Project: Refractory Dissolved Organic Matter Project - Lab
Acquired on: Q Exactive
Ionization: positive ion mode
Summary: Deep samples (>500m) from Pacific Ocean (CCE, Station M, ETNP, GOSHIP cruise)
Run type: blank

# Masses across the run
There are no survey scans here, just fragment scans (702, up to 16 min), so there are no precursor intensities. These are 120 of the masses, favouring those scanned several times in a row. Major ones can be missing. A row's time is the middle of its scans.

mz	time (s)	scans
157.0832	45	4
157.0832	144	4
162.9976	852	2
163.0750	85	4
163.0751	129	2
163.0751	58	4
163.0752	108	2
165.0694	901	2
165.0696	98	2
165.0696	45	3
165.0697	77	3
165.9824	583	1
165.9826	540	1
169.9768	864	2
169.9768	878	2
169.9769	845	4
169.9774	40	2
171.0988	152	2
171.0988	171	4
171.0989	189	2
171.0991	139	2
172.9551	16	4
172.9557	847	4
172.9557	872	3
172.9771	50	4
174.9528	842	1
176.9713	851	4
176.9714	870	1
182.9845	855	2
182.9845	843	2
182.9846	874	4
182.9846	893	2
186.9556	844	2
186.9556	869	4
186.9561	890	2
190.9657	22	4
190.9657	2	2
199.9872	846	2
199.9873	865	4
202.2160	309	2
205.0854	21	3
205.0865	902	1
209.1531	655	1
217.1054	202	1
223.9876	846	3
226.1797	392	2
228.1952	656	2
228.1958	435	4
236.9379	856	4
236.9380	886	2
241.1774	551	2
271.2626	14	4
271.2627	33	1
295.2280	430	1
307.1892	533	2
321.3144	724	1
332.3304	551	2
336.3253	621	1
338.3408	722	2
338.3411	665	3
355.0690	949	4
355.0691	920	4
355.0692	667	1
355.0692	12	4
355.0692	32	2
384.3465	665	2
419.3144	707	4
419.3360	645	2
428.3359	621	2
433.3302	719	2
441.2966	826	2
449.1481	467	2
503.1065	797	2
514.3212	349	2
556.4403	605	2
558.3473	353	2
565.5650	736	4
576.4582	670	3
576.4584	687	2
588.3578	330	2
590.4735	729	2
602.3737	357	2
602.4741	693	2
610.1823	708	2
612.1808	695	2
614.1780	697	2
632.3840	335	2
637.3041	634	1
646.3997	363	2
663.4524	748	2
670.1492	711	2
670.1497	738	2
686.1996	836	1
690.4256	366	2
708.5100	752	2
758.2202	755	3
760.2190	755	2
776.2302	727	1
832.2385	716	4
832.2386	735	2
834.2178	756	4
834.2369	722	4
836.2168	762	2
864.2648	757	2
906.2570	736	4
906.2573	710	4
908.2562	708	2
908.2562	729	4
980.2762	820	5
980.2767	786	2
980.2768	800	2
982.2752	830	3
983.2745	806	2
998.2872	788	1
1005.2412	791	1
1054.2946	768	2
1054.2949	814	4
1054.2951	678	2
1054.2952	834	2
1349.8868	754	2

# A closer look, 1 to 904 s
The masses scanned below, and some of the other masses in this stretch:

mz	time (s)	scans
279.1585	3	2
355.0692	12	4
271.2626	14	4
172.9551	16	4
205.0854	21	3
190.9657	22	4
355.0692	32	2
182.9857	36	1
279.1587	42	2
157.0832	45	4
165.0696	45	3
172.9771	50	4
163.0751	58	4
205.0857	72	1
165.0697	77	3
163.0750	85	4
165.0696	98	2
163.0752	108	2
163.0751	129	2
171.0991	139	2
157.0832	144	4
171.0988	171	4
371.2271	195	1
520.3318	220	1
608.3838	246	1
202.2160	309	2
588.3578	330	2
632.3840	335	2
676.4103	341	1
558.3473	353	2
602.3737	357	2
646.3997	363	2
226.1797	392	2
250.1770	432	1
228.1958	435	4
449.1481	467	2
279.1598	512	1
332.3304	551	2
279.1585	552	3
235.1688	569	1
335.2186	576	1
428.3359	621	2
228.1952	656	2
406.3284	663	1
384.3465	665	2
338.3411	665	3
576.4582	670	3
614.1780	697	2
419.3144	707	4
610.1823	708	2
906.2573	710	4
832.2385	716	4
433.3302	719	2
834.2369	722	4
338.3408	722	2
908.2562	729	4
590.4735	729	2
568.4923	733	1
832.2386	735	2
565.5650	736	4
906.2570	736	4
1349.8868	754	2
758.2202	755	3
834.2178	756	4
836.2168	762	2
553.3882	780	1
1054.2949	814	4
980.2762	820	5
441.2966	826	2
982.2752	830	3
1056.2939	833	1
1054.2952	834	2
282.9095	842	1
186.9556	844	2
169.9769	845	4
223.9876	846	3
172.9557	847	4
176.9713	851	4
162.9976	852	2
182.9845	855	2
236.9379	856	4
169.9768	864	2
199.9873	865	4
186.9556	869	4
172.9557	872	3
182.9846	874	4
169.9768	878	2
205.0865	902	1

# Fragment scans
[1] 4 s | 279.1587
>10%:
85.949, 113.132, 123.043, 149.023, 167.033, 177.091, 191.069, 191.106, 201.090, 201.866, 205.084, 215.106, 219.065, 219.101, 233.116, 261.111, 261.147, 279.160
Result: Likely formula C16H22O4 ([M+H]+, ion C16H23O4+).
Chance of each structure for C16H22O4 [M+H]+: 4-octoxycarbonylbenzoic acid, CCCCCCCCOC(=O)c1ccc(C(=O)O)cc1 (0.05) | Dibutyl terephthalate, CCCCOC(=O)c1ccc(C(=O)OCCCC)cc1 (0.04) | Octyl hydrogen phthalate, CCCCCCCCOC(=O)c1ccccc1C(=O)O (0.03) | none of these (0.88)
Annotated peaks: m/z 279.160 C16H23O4+ precursor | m/z 261.147 C16H21O3+ (loss of H2O) | m/z 233.116 C14H17O3+ (loss of C2H6O) | m/z 219.101 C13H15O3+ (loss of C3H8O) | m/z 215.106 C14H15O2+ | m/z 205.084 C12H13O3+ (loss of C4H10O) | m/z 201.090 C13H13O2+ | m/z 191.106 C12H15O2+ (loss of C4H8O2) | m/z 191.069 C11H11O3+ (loss of C5H12O) | m/z 177.091 C11H13O2+ | m/z 167.033 C8H7O4+ | m/z 149.023 C8H5O3+ | m/z 123.043 C7H7O2+ | m/z 113.132 C8H17+

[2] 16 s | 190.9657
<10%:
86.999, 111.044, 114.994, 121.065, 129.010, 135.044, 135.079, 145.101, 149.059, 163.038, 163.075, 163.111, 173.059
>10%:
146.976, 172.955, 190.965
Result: Likely formula C7H4Cl2O2 ([M+H]+, ion C7H5Cl2O2+). Likely class: Benzene and substituted derivatives.
Chance of each structure for C7H4Cl2O2 [M+H]+: 2,4-Dichlorobenzoic acid, O=C(O)c1ccc(Cl)cc1Cl (0.22) | 2,6-dichlorobenzoic acid, O=C(O)c1c(Cl)cccc1Cl (0.10) | 2,5-dichlorobenzoic acid, O=C(O)c1cc(Cl)ccc1Cl (0.09) | 3,4-dichlorobenzoic acid, O=C(O)c1ccc(Cl)c(Cl)c1 (0.05) | 2,3-dichlorobenzoic acid, O=C(O)c1cccc(Cl)c1Cl (0.05) | none of these (0.49)
Annotated peaks: m/z 190.965 C7H5Cl2O2+ precursor | m/z 172.955 C7H3Cl2O+ (loss of H2O) | m/z 146.976 C6H5Cl2+ (loss of CO2) | m/z 86.999 C4H4Cl+

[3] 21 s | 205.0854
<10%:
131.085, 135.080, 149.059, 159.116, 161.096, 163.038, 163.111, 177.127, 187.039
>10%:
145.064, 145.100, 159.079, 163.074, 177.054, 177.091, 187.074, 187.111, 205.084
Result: The ion is C12H13O3+.
Annotated peaks: m/z 205.084 C12H13O3+ precursor | m/z 187.074 C12H11O2+ (loss of H2O) | m/z 177.091 C11H13O2+ (loss of CO) | m/z 177.054 C10H9O3+ (loss of C2H4) | m/z 163.074 C10H11O2+ (loss of C2H2O) | m/z 163.038 C9H7O3+ (loss of C3H6) | m/z 161.096 C11H13O+ (loss of CO2) | m/z 159.079 C11H11O+ (loss of CH2O2) | m/z 149.059 C9H9O2+ (loss of C3H4O) | m/z 145.064 C10H9O+ (loss of C2H4O2) | m/z 135.080 C9H11O+ (loss of C3H2O2) | m/z 131.085 C10H11+ (loss of C2H2O3)

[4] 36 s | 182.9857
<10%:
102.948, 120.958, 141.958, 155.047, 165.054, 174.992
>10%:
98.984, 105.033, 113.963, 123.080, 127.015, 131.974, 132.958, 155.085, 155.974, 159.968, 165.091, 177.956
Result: Likely inorganic or metal-containing ion.

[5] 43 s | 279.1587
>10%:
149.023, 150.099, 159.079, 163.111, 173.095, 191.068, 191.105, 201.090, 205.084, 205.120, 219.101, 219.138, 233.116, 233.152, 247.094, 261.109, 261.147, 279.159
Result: The ion is C16H23O4+.
Chance of each structure for C16H22O4 [M+H]+: Dibutyl phthalate, CCCCOC(=O)c1ccccc1C(=O)OCCCC (0.10) | CC(C)c1cc2c(cc1CCCC(=O)O)OCCCO2 (0.04) | CC1COc2ccc(CCC(C)CC(=O)O)cc2OC1 (0.03) | none of these (0.83)
Annotated peaks: m/z 279.159 C16H23O4+ precursor | m/z 261.147 C16H21O3+ (loss of H2O) | m/z 233.152 C15H21O2+ (loss of CH2O2) | m/z 233.116 C14H17O3+ (loss of C2H6O) | m/z 219.138 C14H19O2+ (loss of C2H4O2) | m/z 219.101 C13H15O3+ (loss of C3H8O) | m/z 205.084 C12H13O3+ (loss of C4H10O) | m/z 201.090 C13H13O2+ | m/z 191.105 C12H15O2+ (loss of C4H8O2) | m/z 173.095 C12H13O+ | m/z 163.111 C11H15O+ | m/z 159.079 C11H11O+ | m/z 149.023 C8H5O3+

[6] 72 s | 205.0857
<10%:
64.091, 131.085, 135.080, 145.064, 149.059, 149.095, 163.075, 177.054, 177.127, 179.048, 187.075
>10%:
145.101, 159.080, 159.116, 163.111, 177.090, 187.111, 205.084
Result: The ion is C12H13O3+.
Annotated peaks: m/z 205.084 C12H13O3+ precursor | m/z 187.075 C12H11O2+ (loss of H2O) | m/z 177.090 C11H13O2+ (loss of CO) | m/z 177.054 C10H9O3+ (loss of C2H4) | m/z 163.075 C10H11O2+ (loss of C2H2O) | m/z 159.080 C11H11O+ (loss of CH2O2) | m/z 149.095 C10H13O+ (loss of C2O2) | m/z 149.059 C9H9O2+ (loss of C3H4O) | m/z 145.064 C10H9O+ (loss of C2H4O2) | m/z 135.080 C9H11O+ (loss of C3H2O2) | m/z 131.085 C10H11+ (loss of C2H2O3)

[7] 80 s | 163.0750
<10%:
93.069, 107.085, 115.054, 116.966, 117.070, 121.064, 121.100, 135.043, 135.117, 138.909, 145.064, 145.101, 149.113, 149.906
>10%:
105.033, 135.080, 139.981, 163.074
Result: The ion is C10H11O2+.
Chance of each structure for C10H10O2 [M+H]+: Allyl benzoate, C=CCOC(=O)c1ccccc1 (0.22) | Benzoylacetone, CC(=O)CC(=O)c1ccccc1 (0.09) | none of these (0.69)
Annotated peaks: m/z 163.074 C10H11O2+ precursor | m/z 145.064 C10H9O+ (loss of H2O) | m/z 135.080 C9H11O+ (loss of CO) | m/z 135.043 C8H7O2+ (loss of C2H4) | m/z 121.064 C8H9O+ (loss of C2H2O) | m/z 117.070 C9H9+ (loss of CH2O2) | m/z 107.085 C8H11+ (loss of C2O2) | m/z 105.033 C7H5O+ (loss of C3H6O) | m/z 93.069 C7H9+ (loss of C3H2O2)

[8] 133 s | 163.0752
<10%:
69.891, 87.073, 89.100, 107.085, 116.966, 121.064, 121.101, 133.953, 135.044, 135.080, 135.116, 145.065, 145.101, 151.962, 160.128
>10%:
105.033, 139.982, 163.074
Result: The ion is C10H11O2+.
Chance of each structure for C10H10O2 [M+H]+: Allyl benzoate, C=CCOC(=O)c1ccccc1 (0.22) | Benzoylacetone, CC(=O)CC(=O)c1ccccc1 (0.09) | none of these (0.69)
Annotated peaks: m/z 163.074 C10H11O2+ precursor | m/z 145.065 C10H9O+ (loss of H2O) | m/z 135.080 C9H11O+ (loss of CO) | m/z 135.044 C8H7O2+ (loss of C2H4) | m/z 121.064 C8H9O+ (loss of C2H2O) | m/z 107.085 C8H11+ (loss of C2O2) | m/z 105.033 C7H5O+ (loss of C3H6O)

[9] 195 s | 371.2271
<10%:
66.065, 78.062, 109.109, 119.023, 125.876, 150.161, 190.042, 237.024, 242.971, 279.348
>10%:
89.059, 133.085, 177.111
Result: The ion is C16H35O9+. This ion alone may not settle the call.
Annotated peaks: m/z 177.111 C8H17O4+ | m/z 133.085 C6H13O3+ | m/z 89.059 C4H9O2+

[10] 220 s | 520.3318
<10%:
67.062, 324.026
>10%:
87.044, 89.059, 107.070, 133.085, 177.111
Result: Best structure, with high confidence: undecaethylene glycol, OCCOCCOCCOCCOCCOCCOCCOCCOCCOCCOCCO (C22H46O12, [M+NH4]+). Likely class: Organooxygen compounds.
Chance of each structure for C22H46O12 [M+NH4]+: undecaethylene glycol, OCCOCCOCCOCCOCCOCCOCCOCCOCCOCCOCCO (0.95) | none of these (0.05)
Annotated peaks: m/z 177.111 C8H17O4+ (*CCOCCOCCOCCO) | m/z 133.085 C6H13O3+ (*CCOCCOCCO) | m/z 107.070 C4H11O3+ (*OCCOCCO) | m/z 89.059 C4H9O2+ (*CCOCCO) | m/z 87.044 C4H7O2+

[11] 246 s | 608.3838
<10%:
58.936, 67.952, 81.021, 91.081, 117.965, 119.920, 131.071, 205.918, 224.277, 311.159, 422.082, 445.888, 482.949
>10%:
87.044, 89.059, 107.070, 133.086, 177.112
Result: Likely HO-PEG13-OH, OCCOCCOCCOCCOCCOCCOCCOCCOCCOCCOCCOCCOCCO (C26H54O14, [M+NH4]+). Likely class: Organooxygen compounds. This scan alone may not settle the call.
Chance of each structure for C26H54O14 [M+NH4]+: HO-PEG13-OH, OCCOCCOCCOCCOCCOCCOCCOCCOCCOCCOCCOCCOCCO (0.74) | none of these (0.26)
Annotated peaks: m/z 177.112 C8H17O4+ (*CCOCCOCCOCCO) | m/z 133.086 C6H13O3+ (*CCOCCOCCO) | m/z 107.070 C4H11O3+ (*OCCOCCO) | m/z 89.059 C4H9O2+ (*CCOCCO) | m/z 87.044 C4H7O2+

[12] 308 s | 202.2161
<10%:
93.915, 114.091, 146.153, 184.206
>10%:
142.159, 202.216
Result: Likely formula C12H27NO ([M+H]+, ion C12H28NO+).
Annotated peaks: m/z 202.216 C12H28NO+ precursor | m/z 184.206 C12H26N+ (loss of H2O) | m/z 146.153 C8H20NO+ (loss of C4H8) | m/z 142.159 C9H20N+ (loss of C3H8O)

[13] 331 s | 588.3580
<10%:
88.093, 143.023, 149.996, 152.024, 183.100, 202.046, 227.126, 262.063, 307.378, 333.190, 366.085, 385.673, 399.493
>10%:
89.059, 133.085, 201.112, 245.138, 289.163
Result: Likely formula C26H50O13 ([M+NH4]+, ion C26H54NO13+). Likely class: Fatty Acyls.
Chance of each structure for C26H50O13 [M+NH4]+: O=C(CCCCCCC(=O)OCCOCCOCCOCCOCCO)OCCOCCOCCOCCO (in silico) (0.19) | none of these (0.81)
Annotated peaks: m/z 289.163 C14H25O6+ | m/z 245.138 C12H21O5+ | m/z 201.112 C10H17O4+ | m/z 133.085 C6H13O3+ | m/z 89.059 C4H9O2+

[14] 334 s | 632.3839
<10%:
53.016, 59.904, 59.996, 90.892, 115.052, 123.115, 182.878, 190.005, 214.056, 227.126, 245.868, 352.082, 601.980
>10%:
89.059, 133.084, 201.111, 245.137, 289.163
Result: Likely formula C28H54O14 ([M+NH4]+, ion C28H58NO14+).
Chance of each structure for C28H54O14 [M+NH4]+: O=C(O)CCCCCCC(=O)OCCOCCOCCOCCOCCOCCOCCOCCOCCOCCO (in silico) (0.17) | C=C(C)C(=O)OCCOCCOCCOCCOCCOCCOCCOCCOCCOCCOCCOCCO (0.08) | none of these (0.75)
Annotated peaks: m/z 289.163 C14H25O6+ | m/z 245.137 C12H21O5+ | m/z 227.126 C12H19O4+ | m/z 201.111 C10H17O4+ | m/z 133.084 C6H13O3+ | m/z 89.059 C4H9O2+

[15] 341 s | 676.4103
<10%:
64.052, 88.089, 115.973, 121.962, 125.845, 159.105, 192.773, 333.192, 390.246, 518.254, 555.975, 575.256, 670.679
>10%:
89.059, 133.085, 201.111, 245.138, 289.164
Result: Likely formula C30H58O15 ([M+NH4]+, ion C30H62NO15+).
Chance of each structure for C30H58O15 [M+NH4]+: O=C(O)CCCCCCC(=O)OCCOCCOCCOCCOCCOCCOCCOCCOCCOCCOCCO (in silico) (0.07) | O=C(CCCCCCC(=O)OCCOCCOCCOCCOCCOCCO)OCCOCCOCCOCCOCCO (in silico) (0.04) | none of these (0.89)
Annotated peaks: m/z 289.164 C14H25O6+ | m/z 201.111 C10H17O4+ | m/z 133.085 C6H13O3+ | m/z 89.059 C4H9O2+

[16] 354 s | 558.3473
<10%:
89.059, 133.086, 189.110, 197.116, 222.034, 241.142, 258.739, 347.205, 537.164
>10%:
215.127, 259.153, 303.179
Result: Likely formula C25H48O12 ([M+NH4]+, ion C25H52NO12+).
Chance of each structure for C25H48O12 [M+NH4]+: O=C(O)CCCCCCCC(=O)OCCOCCOCCOCCOCCOCCOCCOCCO (in silico) (0.13) | O=C(CCCCCCCC(=O)OCCOCCOCCOCCO)OCCOCCOCCOCCO (in silico) (0.09) | none of these (0.78)
Annotated peaks: m/z 303.179 C15H27O6+ | m/z 259.153 C13H23O5+ | m/z 215.127 C11H19O4+ | m/z 133.086 C6H13O3+ | m/z 89.059 C4H9O2+

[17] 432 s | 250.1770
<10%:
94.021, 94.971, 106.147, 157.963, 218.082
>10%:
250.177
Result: The ion is C13H25NNaO2+. This ion alone may not settle the call.

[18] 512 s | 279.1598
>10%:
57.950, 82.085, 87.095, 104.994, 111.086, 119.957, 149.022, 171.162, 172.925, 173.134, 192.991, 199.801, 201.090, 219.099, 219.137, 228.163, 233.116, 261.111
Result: Tentative composition C16H23O4+. This scan alone may not settle the call.

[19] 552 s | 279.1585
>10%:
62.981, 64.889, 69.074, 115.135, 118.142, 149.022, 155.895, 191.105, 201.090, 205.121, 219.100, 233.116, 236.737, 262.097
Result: The ion is C16H23O4+.
Annotated peaks: m/z 233.116 C14H17O3+ (loss of C2H6O) | m/z 219.100 C13H15O3+ (loss of C3H8O) | m/z 205.121 C13H17O2+ (loss of C3H6O2) | m/z 201.090 C13H13O2+ | m/z 191.105 C12H15O2+ (loss of C4H8O2) | m/z 149.022 C8H5O3+

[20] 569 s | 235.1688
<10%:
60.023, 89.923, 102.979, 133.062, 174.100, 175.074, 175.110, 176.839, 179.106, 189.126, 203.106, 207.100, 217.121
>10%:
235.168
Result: Tentative composition C15H23O2+.

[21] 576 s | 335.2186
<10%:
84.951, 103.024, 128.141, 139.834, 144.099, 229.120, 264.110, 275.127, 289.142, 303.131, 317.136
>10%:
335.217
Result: Tentative composition C18H32NaO4+. This scan alone may not settle the call.

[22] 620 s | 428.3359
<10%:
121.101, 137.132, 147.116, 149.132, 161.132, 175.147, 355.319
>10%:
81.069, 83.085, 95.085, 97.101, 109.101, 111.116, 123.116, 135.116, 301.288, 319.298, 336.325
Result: The ion is C24H46NO5+.
Annotated peaks: m/z 355.319 C22H43O3+ (loss of C2H3NO2) | m/z 336.325 C22H42NO+ (loss of C2H4O4) | m/z 319.298 C22H39O+ | m/z 301.288 C22H37+ | m/z 175.147 C13H19+ | m/z 161.132 C12H17+ | m/z 149.132 C11H17+ | m/z 147.116 C11H15+ | m/z 137.132 C10H17+ | m/z 135.116 C10H15+ | m/z 123.116 C9H15+ | m/z 121.101 C9H13+ | m/z 111.116 C8H15+ | m/z 109.101 C8H13+ | m/z 97.101 C7H13+ | m/z 95.085 C7H11+ | m/z 83.085 C6H11+ | m/z 81.069 C6H9+

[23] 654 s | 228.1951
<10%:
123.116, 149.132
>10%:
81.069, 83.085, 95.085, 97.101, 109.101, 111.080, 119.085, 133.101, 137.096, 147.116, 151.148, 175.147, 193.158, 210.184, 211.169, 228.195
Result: The ion is C13H26NO2+. Likely class: Fatty Acyls.
Annotated peaks: m/z 228.195 C13H26NO2+ precursor | m/z 211.169 C13H23O2+ (loss of NH3) | m/z 210.184 C13H24NO+ (loss of H2O) | m/z 193.158 C13H21O+ (loss of H2O + NH3) | m/z 175.147 C13H19+ (loss of 2 H2O + NH3) | m/z 151.148 C11H19+ (loss of C2H7NO2) | m/z 149.132 C11H17+ | m/z 147.116 C11H15+ | m/z 133.101 C10H13+ | m/z 123.116 C9H15+ | m/z 119.085 C9H11+ | m/z 111.080 C7H11O+ | m/z 109.101 C8H13+ | m/z 97.101 C7H13+ | m/z 95.085 C7H11+ | m/z 83.085 C6H11+ | m/z 81.069 C6H9+

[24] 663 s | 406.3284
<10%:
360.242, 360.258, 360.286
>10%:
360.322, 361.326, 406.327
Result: Likely formula C23H45NO3 ([M+Na]+, ion C23H45NNaO3+).
Annotated peaks: m/z 406.327 C23H45NNaO3+ precursor | m/z 360.322 C22H43NNaO+ (loss of CH2O2)

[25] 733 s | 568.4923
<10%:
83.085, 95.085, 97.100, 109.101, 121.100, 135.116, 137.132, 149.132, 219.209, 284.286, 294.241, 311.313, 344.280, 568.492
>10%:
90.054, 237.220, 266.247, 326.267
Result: Likely formula C34H65NO5 ([M+H]+, ion C34H66NO5+). Likely class: Carboxylic acids and derivatives.
Chance of each structure for C34H65NO5 [M+H]+: COC(=O)CNC(=O)CC(CCCCCCCCCCC(C)C)OC(=O)CCCCCCCCCCCC(C)C (in silico) (0.08) | CCCCCCCCCCCCCC(CC(=O)NCC(=O)OC)OC(=O)CCCCCCCCCCCC(C)C (in silico) (0.07) | none of these (0.85)
Annotated peaks: m/z 568.492 C34H66NO5+ precursor | m/z 326.267 C19H36NO3+ | m/z 294.241 C18H32NO2+ | m/z 266.247 C17H32NO+ | m/z 237.220 C16H29O+ | m/z 219.209 C16H27+ | m/z 135.116 C10H15+ | m/z 121.100 C9H13+ | m/z 97.100 C7H13+ | m/z 90.054 C3H8NO2+ | m/z 83.085 C6H11+

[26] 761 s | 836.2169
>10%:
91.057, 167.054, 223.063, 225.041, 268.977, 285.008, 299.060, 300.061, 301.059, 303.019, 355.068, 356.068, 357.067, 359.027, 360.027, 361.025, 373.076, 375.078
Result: Likely siloxane background ion.

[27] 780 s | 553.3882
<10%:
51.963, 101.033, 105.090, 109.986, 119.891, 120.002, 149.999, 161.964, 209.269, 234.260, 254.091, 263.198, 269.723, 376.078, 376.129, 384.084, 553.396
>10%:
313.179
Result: Tentative composition C30H58NaO5S+. This scan alone may not settle the call.
Chance of each structure for C30H58O5S [M+Na]+: Didodecyl 3,3'-sulphinylbispropionate, CCCCCCCCCCCCOC(=O)CC[S+]([O-])CCC(=O)OCCCCCCCCCCCC (0.24) | none of these (0.76)
Annotated peaks: m/z 313.179 C15H30NaO3S+ | m/z 263.198 C15H28NaO2+

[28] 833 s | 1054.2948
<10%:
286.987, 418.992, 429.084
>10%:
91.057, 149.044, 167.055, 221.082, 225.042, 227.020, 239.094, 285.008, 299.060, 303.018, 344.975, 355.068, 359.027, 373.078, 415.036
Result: Likely siloxane background ion.

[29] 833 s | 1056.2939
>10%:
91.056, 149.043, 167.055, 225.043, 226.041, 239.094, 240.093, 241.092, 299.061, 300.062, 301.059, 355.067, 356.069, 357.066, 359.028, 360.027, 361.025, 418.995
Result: Likely siloxane background ion.

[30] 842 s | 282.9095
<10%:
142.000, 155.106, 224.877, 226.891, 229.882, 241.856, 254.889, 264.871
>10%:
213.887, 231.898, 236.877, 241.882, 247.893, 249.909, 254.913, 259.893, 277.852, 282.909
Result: Likely inorganic or metal-containing ion.

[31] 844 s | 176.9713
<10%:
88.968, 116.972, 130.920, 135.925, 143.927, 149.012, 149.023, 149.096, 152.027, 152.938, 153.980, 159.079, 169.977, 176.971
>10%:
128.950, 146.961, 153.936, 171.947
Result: Likely inorganic or metal-containing ion.

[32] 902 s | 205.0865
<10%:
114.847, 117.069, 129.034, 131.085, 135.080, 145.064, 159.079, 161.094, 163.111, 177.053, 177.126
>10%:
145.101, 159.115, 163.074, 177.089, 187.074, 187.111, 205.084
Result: Neutral losses: C2H2O3 to 131.085. Fragments with one fitting formula: 145.101 C11H13+, 131.085 C10H11+, 117.069 C9H9+. No formula scored well. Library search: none.

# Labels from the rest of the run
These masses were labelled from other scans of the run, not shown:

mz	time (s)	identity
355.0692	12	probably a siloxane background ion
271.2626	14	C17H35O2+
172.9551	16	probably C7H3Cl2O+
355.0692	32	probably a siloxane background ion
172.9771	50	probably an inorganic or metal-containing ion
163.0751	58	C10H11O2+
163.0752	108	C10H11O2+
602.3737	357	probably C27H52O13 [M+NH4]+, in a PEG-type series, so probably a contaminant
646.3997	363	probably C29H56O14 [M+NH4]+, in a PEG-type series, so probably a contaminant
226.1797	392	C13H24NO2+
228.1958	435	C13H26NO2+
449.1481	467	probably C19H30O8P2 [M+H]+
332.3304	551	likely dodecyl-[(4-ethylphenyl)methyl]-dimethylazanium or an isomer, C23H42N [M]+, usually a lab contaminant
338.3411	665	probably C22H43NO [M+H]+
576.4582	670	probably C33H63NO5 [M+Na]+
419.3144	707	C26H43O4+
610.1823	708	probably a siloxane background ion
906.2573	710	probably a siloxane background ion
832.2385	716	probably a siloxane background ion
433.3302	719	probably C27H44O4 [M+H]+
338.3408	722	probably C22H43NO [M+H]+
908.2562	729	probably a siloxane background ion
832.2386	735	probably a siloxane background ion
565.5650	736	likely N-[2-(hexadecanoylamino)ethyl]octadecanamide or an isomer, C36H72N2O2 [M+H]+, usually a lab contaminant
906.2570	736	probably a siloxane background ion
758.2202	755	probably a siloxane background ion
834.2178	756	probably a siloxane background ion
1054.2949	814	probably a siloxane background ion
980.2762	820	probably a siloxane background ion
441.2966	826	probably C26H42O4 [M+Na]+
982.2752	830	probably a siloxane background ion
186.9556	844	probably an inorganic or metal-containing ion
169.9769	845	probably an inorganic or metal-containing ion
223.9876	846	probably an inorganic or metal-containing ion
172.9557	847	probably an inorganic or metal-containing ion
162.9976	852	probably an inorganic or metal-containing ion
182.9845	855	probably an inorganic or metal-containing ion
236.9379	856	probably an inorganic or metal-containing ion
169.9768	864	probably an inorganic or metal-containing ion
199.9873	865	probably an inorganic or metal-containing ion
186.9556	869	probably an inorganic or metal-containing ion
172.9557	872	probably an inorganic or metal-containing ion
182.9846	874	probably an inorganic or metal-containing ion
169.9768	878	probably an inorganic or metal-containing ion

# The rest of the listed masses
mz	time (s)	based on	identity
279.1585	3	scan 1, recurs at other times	probably C16H22O4 [M+H]+ (perhaps background, or a peak's tail)
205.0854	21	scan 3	C12H13O3+
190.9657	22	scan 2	probably C7H4Cl2O2 [M+H]+
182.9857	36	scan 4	probably an inorganic or metal-containing ion
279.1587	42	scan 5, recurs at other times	C16H23O4+ (perhaps background, or a peak's tail)
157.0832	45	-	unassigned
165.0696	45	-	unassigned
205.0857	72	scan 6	C12H13O3+
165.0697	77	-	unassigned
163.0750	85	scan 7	C10H11O2+
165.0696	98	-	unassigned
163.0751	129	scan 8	C10H11O2+
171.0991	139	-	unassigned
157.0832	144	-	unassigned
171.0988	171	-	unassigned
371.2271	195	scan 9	probably C16H35O9+
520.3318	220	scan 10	undecaethylene glycol, C22H46O12 [M+NH4]+, usually a lab contaminant
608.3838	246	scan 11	likely HO-PEG13-OH, C26H54O14 [M+NH4]+, usually a lab contaminant
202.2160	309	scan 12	probably C12H27NO [M+H]+
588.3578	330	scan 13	probably C26H50O13 [M+NH4]+
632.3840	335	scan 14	probably C28H54O14 [M+NH4]+
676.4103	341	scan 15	probably C30H58O15 [M+NH4]+
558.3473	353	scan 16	probably C25H48O12 [M+NH4]+, in a PEG-type series, so probably a contaminant
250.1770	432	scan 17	probably C13H25NNaO2+
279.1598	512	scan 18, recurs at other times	tentatively C16H23O4+ (perhaps background, or a peak's tail)
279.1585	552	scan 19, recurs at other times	C16H23O4+ (perhaps background, or a peak's tail)
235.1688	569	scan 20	tentatively C15H23O2+
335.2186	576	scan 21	tentatively C18H32NaO4+
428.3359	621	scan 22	C24H46NO5+
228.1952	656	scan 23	C13H26NO2+
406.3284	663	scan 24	probably C23H45NO3 [M+Na]+
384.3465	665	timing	probably [M+H]+ of the molecule that gives 406.3284 (C23H45NO3)
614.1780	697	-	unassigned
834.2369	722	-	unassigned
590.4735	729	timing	probably [M+Na]+ of the molecule that gives 568.4923 (C34H65NO5)
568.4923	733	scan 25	probably C34H65NO5 [M+H]+
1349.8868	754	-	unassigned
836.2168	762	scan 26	probably a siloxane background ion
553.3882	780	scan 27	tentatively C30H58NaO5S+
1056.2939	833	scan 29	probably a siloxane background ion
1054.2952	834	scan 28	probably a siloxane background ion
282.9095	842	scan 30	probably an inorganic or metal-containing ion
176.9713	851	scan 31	probably an inorganic or metal-containing ion
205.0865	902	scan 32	unassigned

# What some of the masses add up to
- At 663 s, 2 masses probably come from one molecule, C23H45NO3: 406.3284 [M+Na]+ and 384.3465 [M+H]+.
- At 733 s, 2 masses probably come from one molecule, C34H65NO5: 568.4923 [M+H]+ and 590.4735 [M+Na]+.